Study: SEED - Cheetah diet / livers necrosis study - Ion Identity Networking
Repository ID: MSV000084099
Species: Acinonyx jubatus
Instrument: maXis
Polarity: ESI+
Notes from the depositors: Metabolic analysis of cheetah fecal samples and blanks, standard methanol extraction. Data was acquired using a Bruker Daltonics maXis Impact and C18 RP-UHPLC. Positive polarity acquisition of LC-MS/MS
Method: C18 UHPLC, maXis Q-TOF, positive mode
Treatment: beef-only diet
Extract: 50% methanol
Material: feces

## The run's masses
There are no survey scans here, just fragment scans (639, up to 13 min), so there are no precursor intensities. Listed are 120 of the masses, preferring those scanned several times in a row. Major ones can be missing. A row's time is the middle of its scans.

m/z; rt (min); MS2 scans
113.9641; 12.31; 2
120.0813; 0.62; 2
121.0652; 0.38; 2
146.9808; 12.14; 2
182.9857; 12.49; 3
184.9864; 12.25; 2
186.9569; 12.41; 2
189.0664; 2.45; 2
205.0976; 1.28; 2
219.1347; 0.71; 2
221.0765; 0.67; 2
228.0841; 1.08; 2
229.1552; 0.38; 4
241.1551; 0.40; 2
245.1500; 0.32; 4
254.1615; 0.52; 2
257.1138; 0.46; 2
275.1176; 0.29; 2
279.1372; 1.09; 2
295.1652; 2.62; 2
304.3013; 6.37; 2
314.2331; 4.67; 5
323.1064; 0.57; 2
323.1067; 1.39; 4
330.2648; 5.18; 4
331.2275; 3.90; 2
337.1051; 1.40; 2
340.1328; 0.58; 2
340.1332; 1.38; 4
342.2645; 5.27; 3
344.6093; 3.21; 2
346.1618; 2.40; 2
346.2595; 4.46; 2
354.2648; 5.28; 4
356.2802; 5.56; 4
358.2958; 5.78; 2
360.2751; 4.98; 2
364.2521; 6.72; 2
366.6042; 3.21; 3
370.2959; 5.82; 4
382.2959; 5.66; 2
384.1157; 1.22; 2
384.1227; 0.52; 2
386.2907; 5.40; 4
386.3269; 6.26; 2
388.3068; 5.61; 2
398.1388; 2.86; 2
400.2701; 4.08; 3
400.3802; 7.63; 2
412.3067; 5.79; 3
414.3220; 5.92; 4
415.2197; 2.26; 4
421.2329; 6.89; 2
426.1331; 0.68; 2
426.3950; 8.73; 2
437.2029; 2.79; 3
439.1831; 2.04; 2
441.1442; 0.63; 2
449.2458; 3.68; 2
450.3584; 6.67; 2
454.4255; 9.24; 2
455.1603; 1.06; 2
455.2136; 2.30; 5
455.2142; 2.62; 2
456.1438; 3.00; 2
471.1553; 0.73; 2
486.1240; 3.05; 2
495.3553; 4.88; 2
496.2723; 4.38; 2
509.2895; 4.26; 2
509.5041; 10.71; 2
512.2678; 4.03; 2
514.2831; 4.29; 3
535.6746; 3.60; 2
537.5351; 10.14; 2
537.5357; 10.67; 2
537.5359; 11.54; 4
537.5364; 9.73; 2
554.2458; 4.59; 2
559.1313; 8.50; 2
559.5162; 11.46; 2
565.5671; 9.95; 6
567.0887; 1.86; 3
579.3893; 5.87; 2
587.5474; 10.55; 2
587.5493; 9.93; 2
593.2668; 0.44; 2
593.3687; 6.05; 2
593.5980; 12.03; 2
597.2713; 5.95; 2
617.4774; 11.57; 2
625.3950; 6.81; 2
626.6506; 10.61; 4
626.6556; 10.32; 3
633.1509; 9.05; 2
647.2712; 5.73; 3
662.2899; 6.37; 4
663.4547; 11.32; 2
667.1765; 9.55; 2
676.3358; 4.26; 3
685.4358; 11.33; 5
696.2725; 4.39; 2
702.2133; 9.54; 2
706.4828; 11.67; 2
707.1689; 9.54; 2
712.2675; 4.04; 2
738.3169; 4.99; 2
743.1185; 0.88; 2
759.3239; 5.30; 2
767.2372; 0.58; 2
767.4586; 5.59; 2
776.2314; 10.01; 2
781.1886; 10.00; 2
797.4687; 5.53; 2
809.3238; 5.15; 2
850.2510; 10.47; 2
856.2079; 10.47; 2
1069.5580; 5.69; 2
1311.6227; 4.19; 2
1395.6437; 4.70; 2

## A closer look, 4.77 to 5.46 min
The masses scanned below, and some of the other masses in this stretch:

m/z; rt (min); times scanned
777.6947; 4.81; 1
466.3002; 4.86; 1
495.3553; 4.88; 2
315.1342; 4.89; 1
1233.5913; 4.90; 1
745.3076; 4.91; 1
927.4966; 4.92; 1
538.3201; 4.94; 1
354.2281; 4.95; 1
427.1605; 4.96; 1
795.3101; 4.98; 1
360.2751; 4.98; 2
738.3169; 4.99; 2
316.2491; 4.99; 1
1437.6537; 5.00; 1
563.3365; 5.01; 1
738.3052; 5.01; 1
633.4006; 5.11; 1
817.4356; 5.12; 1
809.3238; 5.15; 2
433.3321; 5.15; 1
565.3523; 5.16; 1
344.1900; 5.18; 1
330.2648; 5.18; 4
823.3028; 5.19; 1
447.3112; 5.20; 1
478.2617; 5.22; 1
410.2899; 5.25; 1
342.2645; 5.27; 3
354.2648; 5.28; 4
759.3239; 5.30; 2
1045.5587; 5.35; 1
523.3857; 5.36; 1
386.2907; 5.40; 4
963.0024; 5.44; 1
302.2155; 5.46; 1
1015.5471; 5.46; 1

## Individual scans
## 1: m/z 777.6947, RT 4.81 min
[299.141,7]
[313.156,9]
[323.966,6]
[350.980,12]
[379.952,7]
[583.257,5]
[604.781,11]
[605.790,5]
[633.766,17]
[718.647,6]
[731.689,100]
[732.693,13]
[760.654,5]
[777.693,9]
Composition C47H94NaO6+; not identified further. Confidence 0.92. Class: Carboxylic acids and derivatives.
Assigned peaks: 731.689: C46H92NaO4+ (loss of CH2O2) | 777.693: precursor

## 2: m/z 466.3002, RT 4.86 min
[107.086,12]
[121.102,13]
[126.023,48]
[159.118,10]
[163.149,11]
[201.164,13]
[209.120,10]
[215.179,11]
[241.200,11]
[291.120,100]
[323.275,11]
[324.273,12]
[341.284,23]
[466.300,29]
Composition C26H44NO4S+; not identified further. Confidence 0.98. Class: Steroids and steroid derivatives.
Assigned peaks: 107.086: C8H11+ | 121.102: C9H13+ | 126.023: C2H8NO3S+ | 159.118: C12H15+ | 163.149: C12H19+ | 201.164: C15H21+ | 209.120: C15H15N+• | 215.179: C16H23+ | 241.200: C15H29S+ | 323.275: C24H35+ | 324.273: C20H38NS+ | 341.284: C24H37O+ | 466.300: precursor
Chance of each structure for C26H45NO5S [M+H-H2O]+: Taurolithocholic acid, CC(CCC(=O)NCCS(=O)(=O)O)C1CCC2C3CCC4CC(O)CCC4(C)C3CCC12C 0.07 | CC(CCC(=O)NCCS(=O)(=O)O)C1CCC2C3C(O)CC4CCCCC4(C)C3CCC12C 0.04 | something else 0.89

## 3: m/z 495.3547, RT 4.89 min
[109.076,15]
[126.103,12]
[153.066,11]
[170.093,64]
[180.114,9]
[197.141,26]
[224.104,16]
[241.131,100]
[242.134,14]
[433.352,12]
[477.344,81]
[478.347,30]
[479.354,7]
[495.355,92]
Likely formula C26H46N4O5 ([M+H]+, ion C26H47N4O5+). Confidence 0.97.
Assigned peaks: 109.076: C6H9N2+ | 126.103: C6H12N3+ | 153.066: C7H9N2O2+ | 170.093: C7H12N3O2+ | 180.114: C9H14N3O+ | 197.141: C9H17N4O+ | 224.104: C10H14N3O3+ | 241.131: C10H17N4O3+ | 477.344: C26H45N4O4+ (loss of H2O) | 495.355: precursor
Chance of each structure for C26H46N4O5 [M+H]+: CCCCCCCCCCCCCC(O)CC(=O)NCCC(=O)NC(Cc1cncn1C)C(=O)O (in silico) 0.06 | Cn1cncc1CC(NC(=O)CCNC(=O)CCCCCCCCCCCCCCCO)C(=O)O (in silico) 0.04 | something else 0.90

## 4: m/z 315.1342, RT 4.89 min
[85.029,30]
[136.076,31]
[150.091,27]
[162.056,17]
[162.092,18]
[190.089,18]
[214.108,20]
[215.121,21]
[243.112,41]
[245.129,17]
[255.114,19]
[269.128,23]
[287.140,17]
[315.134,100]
Best ion formula, uncertain: C17H19N2O4+. Confidence 0.53.
Assigned peaks: 85.029: C4H5O2+ | 136.076: C8H10NO+ | 150.091: C9H12NO+ | 162.056: C9H8NO2+ | 162.092: C10H12NO+ | 245.129: C14H17N2O2+ (loss of C3H2O2) | 255.114: C15H15N2O2+ (loss of C2H4O2) | 269.128: C16H17N2O2+ (loss of CH2O2) | 287.140: C16H19N2O3+ (loss of CO) | 315.134: precursor

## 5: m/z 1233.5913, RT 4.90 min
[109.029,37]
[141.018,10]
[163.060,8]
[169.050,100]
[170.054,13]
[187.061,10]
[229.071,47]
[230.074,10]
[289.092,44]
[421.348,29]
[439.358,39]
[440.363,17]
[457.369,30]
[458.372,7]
Composition C59H93O27+; not identified further. Confidence 0.97. Class: Organooxygen compounds.
Assigned peaks: 109.029: C6H5O2+ | 141.018: C6H5O4+ | 163.060: C6H11O5+ | 169.050: C8H9O4+ | 187.061: C8H11O5+ | 229.071: C10H13O6+ | 289.092: C12H17O8+ | 421.348: C30H45O+ | 439.358: C30H47O2+ | 457.369: C30H49O3+

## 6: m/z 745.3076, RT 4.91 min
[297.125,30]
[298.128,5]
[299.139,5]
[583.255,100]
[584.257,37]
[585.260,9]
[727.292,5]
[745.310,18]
Likely formula C39H44N4O11 ([M+H]+, ion C39H45N4O11+). Confidence 0.92. Class: Tetrapyrroles and derivatives.
Assigned peaks: 297.125: C17H17N2O3+ | 299.139: C17H19N2O3+ | 745.310: precursor

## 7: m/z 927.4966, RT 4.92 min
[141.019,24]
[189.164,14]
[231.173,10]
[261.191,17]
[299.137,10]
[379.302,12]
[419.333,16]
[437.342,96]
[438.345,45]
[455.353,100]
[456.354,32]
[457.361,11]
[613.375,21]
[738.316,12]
Likely formula C47H74O18 ([M+H]+, ion C47H75O18+). Confidence 0.92. Class: Prenol lipids.
Assigned peaks: 141.019: C6H5O4+ | 189.164: C14H21+ | 379.302: C27H39O+ | 419.333: C30H43O+ | 437.342: C30H45O2+ | 455.353: C30H47O3+ | 613.375: C36H53O8+

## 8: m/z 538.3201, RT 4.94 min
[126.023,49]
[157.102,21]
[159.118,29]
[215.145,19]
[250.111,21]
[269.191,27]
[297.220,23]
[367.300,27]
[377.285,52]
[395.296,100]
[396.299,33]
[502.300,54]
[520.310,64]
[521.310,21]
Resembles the [M+H]+ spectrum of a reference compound (CC(CCC(=O)NCCS(=O)(=O)O)C1CCC2C3C=CC4CC(=O)CCC4(C)C3CC(O)C12C, m/z 496.2727); the precursor differs by +C3H6. Ion C29H48NO6S+, neutral C29H47NO6S. The scaffold is a hypothesis.
Assigned peaks: 126.023: C2H8NO3S+ | 157.102: C12H13+ | 159.118: C12H15+ | 215.145: C15H19O+ | 250.111: C10H20NO4S+ | 269.191: C19H25O+ | 377.285: C27H37O+ | 395.296: C27H39O2+ | 502.300: C29H44NO4S+ (loss of 2 H2O) | 520.310: C29H46NO5S+ (loss of H2O)

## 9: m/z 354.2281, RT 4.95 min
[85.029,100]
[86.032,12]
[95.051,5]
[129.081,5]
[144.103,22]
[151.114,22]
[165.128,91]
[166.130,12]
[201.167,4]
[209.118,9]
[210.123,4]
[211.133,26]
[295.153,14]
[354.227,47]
CAR 12:3;O, C19H31NO5, [M+H]+; acylcarnitine by its class-specific fragments.
Assigned peaks: 85.029: C4H5O2+ | 144.103: C7H14NO2+ | 165.128: C11H17O+ | 209.118: C12H17O3+ | 211.133: C12H19O3+ | 295.153: C16H23O5+ (loss of C3H9N) | 354.227: precursor

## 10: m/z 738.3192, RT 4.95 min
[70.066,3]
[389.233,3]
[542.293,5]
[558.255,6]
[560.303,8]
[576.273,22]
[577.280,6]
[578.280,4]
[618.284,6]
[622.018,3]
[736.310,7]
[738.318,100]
Precursor loses C6H12O6 to 558.255. Fragments with one fitting formula: 70.066 C4H8N+. No confident formula. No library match.

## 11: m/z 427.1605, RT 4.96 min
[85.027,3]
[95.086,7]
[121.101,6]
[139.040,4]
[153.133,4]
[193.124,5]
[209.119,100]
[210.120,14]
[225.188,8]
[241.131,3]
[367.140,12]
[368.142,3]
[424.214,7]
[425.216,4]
Composition C20H27O10+; not identified further. A better scan would help confirm this. Confidence 0.96.
Assigned peaks: 95.086: C7H11+ | 121.101: C9H13+ | 139.040: C7H7O3+ | 209.119: C12H17O3+ | 367.140: C18H23O8+ (loss of C2H4O2)

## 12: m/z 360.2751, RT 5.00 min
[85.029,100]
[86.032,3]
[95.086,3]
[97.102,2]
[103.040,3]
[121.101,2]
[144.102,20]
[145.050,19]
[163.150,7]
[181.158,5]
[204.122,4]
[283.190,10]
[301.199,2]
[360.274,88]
Lipid: CAR 12:0;O (C19H37NO5, [M+H]+).
Assigned peaks: 85.029: C4H5O2+ | 144.102: C7H14NO2+ | 145.050: C6H9O4+ | 283.190: C16H27O4+ | 360.274: precursor

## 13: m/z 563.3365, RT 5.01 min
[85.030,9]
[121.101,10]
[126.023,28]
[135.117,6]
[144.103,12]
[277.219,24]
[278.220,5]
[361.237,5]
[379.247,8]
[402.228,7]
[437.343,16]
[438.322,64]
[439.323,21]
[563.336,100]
Best ion formula, uncertain: C27H51N2O8S+. Confidence 0.72.
Assigned peaks: 121.101: C9H13+ | 126.023: C2H8NO3S+ | 135.117: C10H15+ | 144.103: C7H14NO2+ | 379.247: C22H35O5+ | 402.228: C20H34O8+• | 438.322: C25H44NO5+ | 563.336: precursor
Chance of each structure for C27H50N2O8S [M+H]+: C[N+](C)(C)CC(CC(=O)[O-])OC(=O)CCCCCCCC=CCCCCCCCC(=O)NCCS(=O)(=O)O (in silico) 0.18 | something else 0.82

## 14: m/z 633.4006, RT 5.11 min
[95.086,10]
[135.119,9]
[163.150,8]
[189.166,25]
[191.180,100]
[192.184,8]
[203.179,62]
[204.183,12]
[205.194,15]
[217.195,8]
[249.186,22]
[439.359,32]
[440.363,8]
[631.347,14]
[M+H]+ of C36H56O9; probably Calenduloside E, CC1(C)CCC2(C(=O)O)CCC3(C)C(=CCC4C5(C)CCC(OC6OC(C(=O)O)C(O)C(O)C6O)C(C)(C)C5CCC43C)C2C1 or a near isomer. Confidence 0.78. Class: Prenol lipids.
Assigned peaks: 95.086: C7H11+ | 163.150: C12H19+ | 191.180: C14H23+ | 203.179: C15H23+ | 217.195: C16H25+ | 249.186: C16H25O2+ | 439.359: C30H47O2+

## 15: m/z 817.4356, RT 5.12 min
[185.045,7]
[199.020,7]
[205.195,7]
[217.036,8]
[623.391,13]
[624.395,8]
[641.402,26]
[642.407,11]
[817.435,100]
[M+Na]+ of C42H66O14; probably Wedelin, CC1(C)CCC2(C(=O)OC3OC(CO)C(O)C(O)C3O)CCC3(C)C(=CCC4C5(C)CCC(OC6OC(C(=O)O)C(O)C(O)C6O)C(C)(C)C5CCC43C)C2C1 or a near isomer. Confidence 0.86. Class: Prenol lipids.
Assigned peaks: 185.045: C8H9O5+ | 205.195: C15H25+ | 217.036: C8H9O7+ | 623.391: C36H56NaO7+ | 641.402: C36H58NaO8+ | 817.435: precursor
Chance of each structure for C42H66O14 [M+Na]+: Wedelin, CC1(C)CCC2(C(=O)OC3OC(CO)C(O)C(O)C3O)CCC3(C)C(=CCC4C5(C)CCC(OC6OC(C(=O)O)C(O)C(O)C6O)C(C)(C)C5CCC43C)C2C1 0.21 | CC1CCC2(C(=O)OC3OC(CO)C(O)C(O)C3O)CCC3(C)C(=CCC4C5(C)CCC(OC6OC(C(=O)O)C(O)C(O)C6O)C(C)(C)C5CCC43C)C2C1C 0.07 | CC1(C(=O)OC2OC(CO)C(O)C(O)C2O)CCC2(C)CCC3(C)C(=CCC4C5(C)CCC(OC6OC(C(=O)O)C(O)C(O)C6O)C(C)(C)C5CCC43C)C2C1 0.03 | something else 0.69

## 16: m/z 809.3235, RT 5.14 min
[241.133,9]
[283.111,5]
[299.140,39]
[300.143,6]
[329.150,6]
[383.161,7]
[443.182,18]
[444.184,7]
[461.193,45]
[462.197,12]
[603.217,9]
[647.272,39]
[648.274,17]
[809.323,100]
Best ion formula, uncertain: C40H49N4O14+. Confidence 0.58.
Assigned peaks: 241.133: C12H19NO4+• | 299.140: C17H19N2O3+ | 329.150: C18H21N2O4+ | 383.161: C21H23N2O5+ | 461.193: C23H29N2O8+ | 809.323: precursor

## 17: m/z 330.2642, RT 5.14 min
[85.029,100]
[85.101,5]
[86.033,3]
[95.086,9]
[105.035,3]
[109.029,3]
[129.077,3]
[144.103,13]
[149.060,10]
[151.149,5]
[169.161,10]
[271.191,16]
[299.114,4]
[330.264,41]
Lipid: CAR 11:0 (C18H35NO4, [M+H]+).
Assigned peaks: 85.029: C4H5O2+ | 85.101: C6H13+ | 95.086: C7H11+ | 144.103: C7H14NO2+ | 149.060: C9H9O2+ | 151.149: C11H19+ | 271.191: C15H27O4+ (loss of C3H9N) | 330.264: precursor

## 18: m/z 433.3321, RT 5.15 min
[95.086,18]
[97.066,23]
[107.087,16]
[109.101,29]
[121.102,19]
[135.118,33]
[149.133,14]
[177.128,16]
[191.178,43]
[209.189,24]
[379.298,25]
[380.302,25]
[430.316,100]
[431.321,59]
Best ion formula, uncertain: C27H45O4+. A better scan would help confirm this.

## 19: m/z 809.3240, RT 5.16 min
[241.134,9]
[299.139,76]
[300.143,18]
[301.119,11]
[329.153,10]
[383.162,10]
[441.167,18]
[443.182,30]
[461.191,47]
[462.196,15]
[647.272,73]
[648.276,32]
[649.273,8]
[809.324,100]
Best ion formula, uncertain: C40H49N4O14+. Confidence 0.58.
Assigned peaks: 241.134: C15H17N2O+ | 299.139: C17H19N2O3+ | 301.119: C16H17N2O4+ | 383.162: C21H23N2O5+ | 649.273: C30H41N4O12+ | 809.324: precursor

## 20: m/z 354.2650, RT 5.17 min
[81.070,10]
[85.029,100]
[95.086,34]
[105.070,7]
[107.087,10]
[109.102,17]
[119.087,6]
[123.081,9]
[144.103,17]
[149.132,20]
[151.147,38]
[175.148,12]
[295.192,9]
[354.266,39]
Fragments are those of a acylcarnitine. Mass fits CAR 13:2, C20H35NO4, as [M+H]+.
Assigned peaks: 81.070: C6H9+ | 85.029: C4H5O2+ | 95.086: C7H11+ | 105.070: C8H9+ | 107.087: C8H11+ | 109.102: C8H13+ | 123.081: C8H11O+ | 144.103: C7H14NO2+ | 175.148: C13H19+ | 295.192: C17H27O4+ (loss of C3H9N) | 354.266: precursor

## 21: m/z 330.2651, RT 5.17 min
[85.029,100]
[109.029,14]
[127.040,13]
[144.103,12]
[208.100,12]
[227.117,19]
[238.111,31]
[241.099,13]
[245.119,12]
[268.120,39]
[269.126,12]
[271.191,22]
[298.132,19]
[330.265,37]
Lipid: CAR 11:0 (C18H35NO4, [M+H]+).
Assigned peaks: 85.029: C4H5O2+ | 109.029: C6H5O2+ | 127.040: C6H7O3+ | 144.103: C7H14NO2+ | 271.191: C15H27O4+ (loss of C3H9N) | 330.265: precursor

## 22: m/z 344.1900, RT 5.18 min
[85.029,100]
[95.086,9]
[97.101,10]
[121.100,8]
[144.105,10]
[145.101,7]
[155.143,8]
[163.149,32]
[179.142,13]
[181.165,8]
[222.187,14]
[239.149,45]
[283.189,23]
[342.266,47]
Fragments with one fitting formula: 163.149 C12H19+, 145.101 C11H13+, 97.101 C7H13+, 95.086 C7H11+, 85.029 C4H5O2+. No confident formula. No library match.

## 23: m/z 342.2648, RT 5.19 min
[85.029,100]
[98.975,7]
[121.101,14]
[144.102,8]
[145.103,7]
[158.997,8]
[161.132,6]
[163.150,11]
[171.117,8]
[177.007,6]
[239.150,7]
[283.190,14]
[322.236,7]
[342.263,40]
Fragments are those of a acylcarnitine. Mass fits CAR 12:1, C19H35NO4, as [M+H]+. Double-bond position and branching are not determined.
Assigned peaks: 85.029: C4H5O2+ | 121.101: C9H13+ | 144.102: C7H14NO2+ | 161.132: C12H17+ | 171.117: C13H15+ | 283.190: C16H27O4+ (loss of C3H9N) | 342.263: precursor

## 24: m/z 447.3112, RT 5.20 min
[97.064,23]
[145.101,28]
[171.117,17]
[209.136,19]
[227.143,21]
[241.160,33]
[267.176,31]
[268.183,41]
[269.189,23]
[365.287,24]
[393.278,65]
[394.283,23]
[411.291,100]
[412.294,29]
Tentatively 7alpha,12alpha-dihydroxy-3-oxocholest-4-en-27-oic acid, CC(CCCC(C)C1CCC2C3C(O)CC4=CC(=O)CCC4(C)C3CC(O)C12C)C(=O)O (C27H42O5, [M+H]+). Confidence 0.59. Class: Steroids and steroid derivatives.
Assigned peaks: 97.064: C6H9O+ | 145.101: C11H13+ | 171.117: C13H15+ | 227.143: C16H19O+ | 241.160: C17H21O+ | 268.183: C19H24O+• | 393.278: C27H37O2+ (loss of 3 H2O) | 411.291: C27H39O3+ (loss of 2 H2O)
Chance of each structure for C27H42O5 [M+H]+: 7alpha,12alpha-dihydroxy-3-oxocholest-4-en-27-oic acid, CC(CCCC(C)C1CCC2C3C(O)CC4=CC(=O)CCC4(C)C3CC(O)C12C)C(=O)O 0.59 | CC(CCC(=O)C(C)(C)O)C1CCC2C3C(O)CC4=CC(=O)CCC4(C)C3CC(O)C12C 0.05 | something else 0.36

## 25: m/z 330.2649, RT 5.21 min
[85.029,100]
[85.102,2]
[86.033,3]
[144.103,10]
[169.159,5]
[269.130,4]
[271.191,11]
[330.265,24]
Level 3: CAR 11:0 | C18H35NO4 | [M+H]+.
Assigned peaks: 85.029: C4H5O2+ | 144.103: C7H14NO2+ | 169.159: C11H21O+ | 271.191: C15H27O4+ (loss of C3H9N) | 330.265: precursor

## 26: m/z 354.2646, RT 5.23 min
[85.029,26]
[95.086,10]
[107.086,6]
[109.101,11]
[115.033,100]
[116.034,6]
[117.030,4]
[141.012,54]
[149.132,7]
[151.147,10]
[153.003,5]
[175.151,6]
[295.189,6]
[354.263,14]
Composition C20H36NO4+; not identified further. A better scan would help confirm this. Some main peaks are unassigned, so the spectrum may be mixed.

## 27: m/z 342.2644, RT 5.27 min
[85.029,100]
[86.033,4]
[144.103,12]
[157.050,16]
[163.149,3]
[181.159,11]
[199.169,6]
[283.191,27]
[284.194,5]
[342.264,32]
[M+H]+ of CAR 12:1, C19H35NO4 (rule-based lipid annotation).
Assigned peaks: 85.029: C4H5O2+ | 144.103: C7H14NO2+ | 157.050: C7H9O4+ | 181.159: C12H21O+ | 199.169: C12H23O2+ | 283.191: C16H27O4+ (loss of C3H9N) | 342.264: precursor

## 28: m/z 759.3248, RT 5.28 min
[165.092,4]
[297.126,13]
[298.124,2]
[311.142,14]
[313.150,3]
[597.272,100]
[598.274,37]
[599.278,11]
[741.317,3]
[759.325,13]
Likely formula C40H46N4O11 ([M+H]+, ion C40H47N4O11+). Confidence 0.86. Class: Tetrapyrroles and derivatives.
Assigned peaks: 165.092: C10H13O2+ | 297.126: C20H15N3+• | 311.142: C21H17N3+• | 597.272: C34H37N4O6+ | 759.325: precursor

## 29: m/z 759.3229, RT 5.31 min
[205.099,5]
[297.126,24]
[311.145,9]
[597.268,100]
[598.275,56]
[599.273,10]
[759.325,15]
Likely formula C40H46N4O11 ([M+H]+, ion C40H47N4O11+). Confidence 0.86. Class: Tetrapyrroles and derivatives.
Assigned peaks: 205.099: C11H13N2O2+ | 297.126: C17H17N2O3+ | 597.268: C33H41O10+ | 759.325: precursor

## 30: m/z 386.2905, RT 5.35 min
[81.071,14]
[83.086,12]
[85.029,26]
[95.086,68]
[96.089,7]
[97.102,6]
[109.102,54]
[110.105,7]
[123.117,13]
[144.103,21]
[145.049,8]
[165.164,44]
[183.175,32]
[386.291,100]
Likely formula C21H39NO5 ([M+H]+, ion C21H40NO5+). Confidence 0.85.
Assigned peaks: 81.071: C6H9+ | 83.086: C6H11+ | 85.029: C4H5O2+ | 95.086: C7H11+ | 97.102: C7H13+ | 109.102: C8H13+ | 123.117: C9H15+ | 144.103: C7H14NO2+ | 145.049: C6H9O4+ | 165.164: C12H21+ | 183.175: C12H23O+ | 386.291: precursor

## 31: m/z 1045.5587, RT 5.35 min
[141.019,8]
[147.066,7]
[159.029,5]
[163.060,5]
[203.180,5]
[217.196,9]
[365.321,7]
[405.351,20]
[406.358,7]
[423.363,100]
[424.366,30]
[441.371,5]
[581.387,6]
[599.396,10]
Likely formula C52H84O21 ([M+H]+, ion C52H85O21+). Confidence 0.87.
Assigned peaks: 141.019: C6H5O4+ | 147.066: C6H11O4+ | 159.029: C6H7O5+ | 163.060: C6H11O5+ | 203.180: C15H23+ | 217.196: C16H25+ | 365.321: C27H41+ | 405.351: C30H45+ | 423.363: C30H47O+ | 581.387: C36H53O6+ | 599.396: C36H55O7+

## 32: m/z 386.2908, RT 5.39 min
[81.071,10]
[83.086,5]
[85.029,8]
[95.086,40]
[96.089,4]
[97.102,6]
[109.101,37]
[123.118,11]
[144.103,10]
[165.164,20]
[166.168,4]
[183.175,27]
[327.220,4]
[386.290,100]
Likely formula C21H39NO5 ([M+H]+, ion C21H40NO5+). Confidence 0.85.
Assigned peaks: 81.071: C6H9+ | 83.086: C6H11+ | 85.029: C4H5O2+ | 95.086: C7H11+ | 97.102: C7H13+ | 109.101: C8H13+ | 123.118: C9H15+ | 144.103: C7H14NO2+ | 165.164: C12H21+ | 183.175: C12H23O+ | 386.290: precursor

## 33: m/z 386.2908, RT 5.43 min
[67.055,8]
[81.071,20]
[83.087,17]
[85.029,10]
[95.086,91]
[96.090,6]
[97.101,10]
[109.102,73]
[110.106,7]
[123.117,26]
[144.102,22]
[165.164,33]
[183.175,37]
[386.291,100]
Likely formula C21H39NO5 ([M+H]+, ion C21H40NO5+). Confidence 0.85.
Assigned peaks: 67.055: C5H7+ | 81.071: C6H9+ | 83.087: C6H11+ | 85.029: C4H5O2+ | 95.086: C7H11+ | 97.101: C7H13+ | 109.102: C8H13+ | 123.117: C9H15+ | 144.102: C7H14NO2+ | 165.164: C12H21+ | 183.175: C12H23O+ | 386.291: precursor

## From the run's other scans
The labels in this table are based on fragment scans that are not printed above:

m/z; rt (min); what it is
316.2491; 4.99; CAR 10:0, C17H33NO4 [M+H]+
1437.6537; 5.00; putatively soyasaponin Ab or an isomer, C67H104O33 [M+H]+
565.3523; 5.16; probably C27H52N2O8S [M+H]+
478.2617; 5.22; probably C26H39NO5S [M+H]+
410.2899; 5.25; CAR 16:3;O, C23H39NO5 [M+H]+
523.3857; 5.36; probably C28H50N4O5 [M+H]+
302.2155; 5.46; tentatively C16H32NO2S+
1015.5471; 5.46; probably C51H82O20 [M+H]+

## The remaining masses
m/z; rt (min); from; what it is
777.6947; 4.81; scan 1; C47H94NaO6+
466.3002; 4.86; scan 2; C26H44NO4S+
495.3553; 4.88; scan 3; probably C26H46N4O5 [M+H]+
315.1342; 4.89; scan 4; tentatively C17H19N2O4+
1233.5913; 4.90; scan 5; C59H93O27+
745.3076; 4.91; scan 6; probably C39H44N4O11 [M+H]+
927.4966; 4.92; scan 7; probably C47H74O18 [M+H]+
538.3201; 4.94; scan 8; probably C29H47NO6S [M+H]+
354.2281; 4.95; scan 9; CAR 12:3;O, C19H31NO5 [M+H]+
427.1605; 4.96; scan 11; probably C20H27O10+
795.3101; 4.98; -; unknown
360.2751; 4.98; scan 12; CAR 12:0;O, C19H37NO5 [M+H]+
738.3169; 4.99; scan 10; unknown
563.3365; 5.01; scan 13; tentatively C27H51N2O8S+
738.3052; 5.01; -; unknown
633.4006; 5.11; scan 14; likely Calenduloside E or an isomer, C36H56O9 [M+H]+
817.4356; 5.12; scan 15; likely Wedelin or an isomer, C42H66O14 [M+Na]+
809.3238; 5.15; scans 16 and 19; tentatively C40H49N4O14+
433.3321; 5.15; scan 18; tentatively C27H45O4+
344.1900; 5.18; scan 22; unknown
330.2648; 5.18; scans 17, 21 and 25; CAR 11:0, C18H35NO4 [M+H]+
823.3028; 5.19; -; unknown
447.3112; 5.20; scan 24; tentatively 7alpha,12alpha-dihydroxy-3-oxocholest-4-en-27-oic acid, C27H42O5 [M+H]+
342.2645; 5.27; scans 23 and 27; CAR 12:1, C19H35NO4 [M+H]+
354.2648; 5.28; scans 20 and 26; CAR 13:2, C20H35NO4 [M+H]+
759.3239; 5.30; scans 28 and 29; probably C40H46N4O11 [M+H]+
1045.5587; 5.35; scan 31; probably C52H84O21 [M+H]+
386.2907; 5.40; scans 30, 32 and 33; probably C21H39NO5 [M+H]+
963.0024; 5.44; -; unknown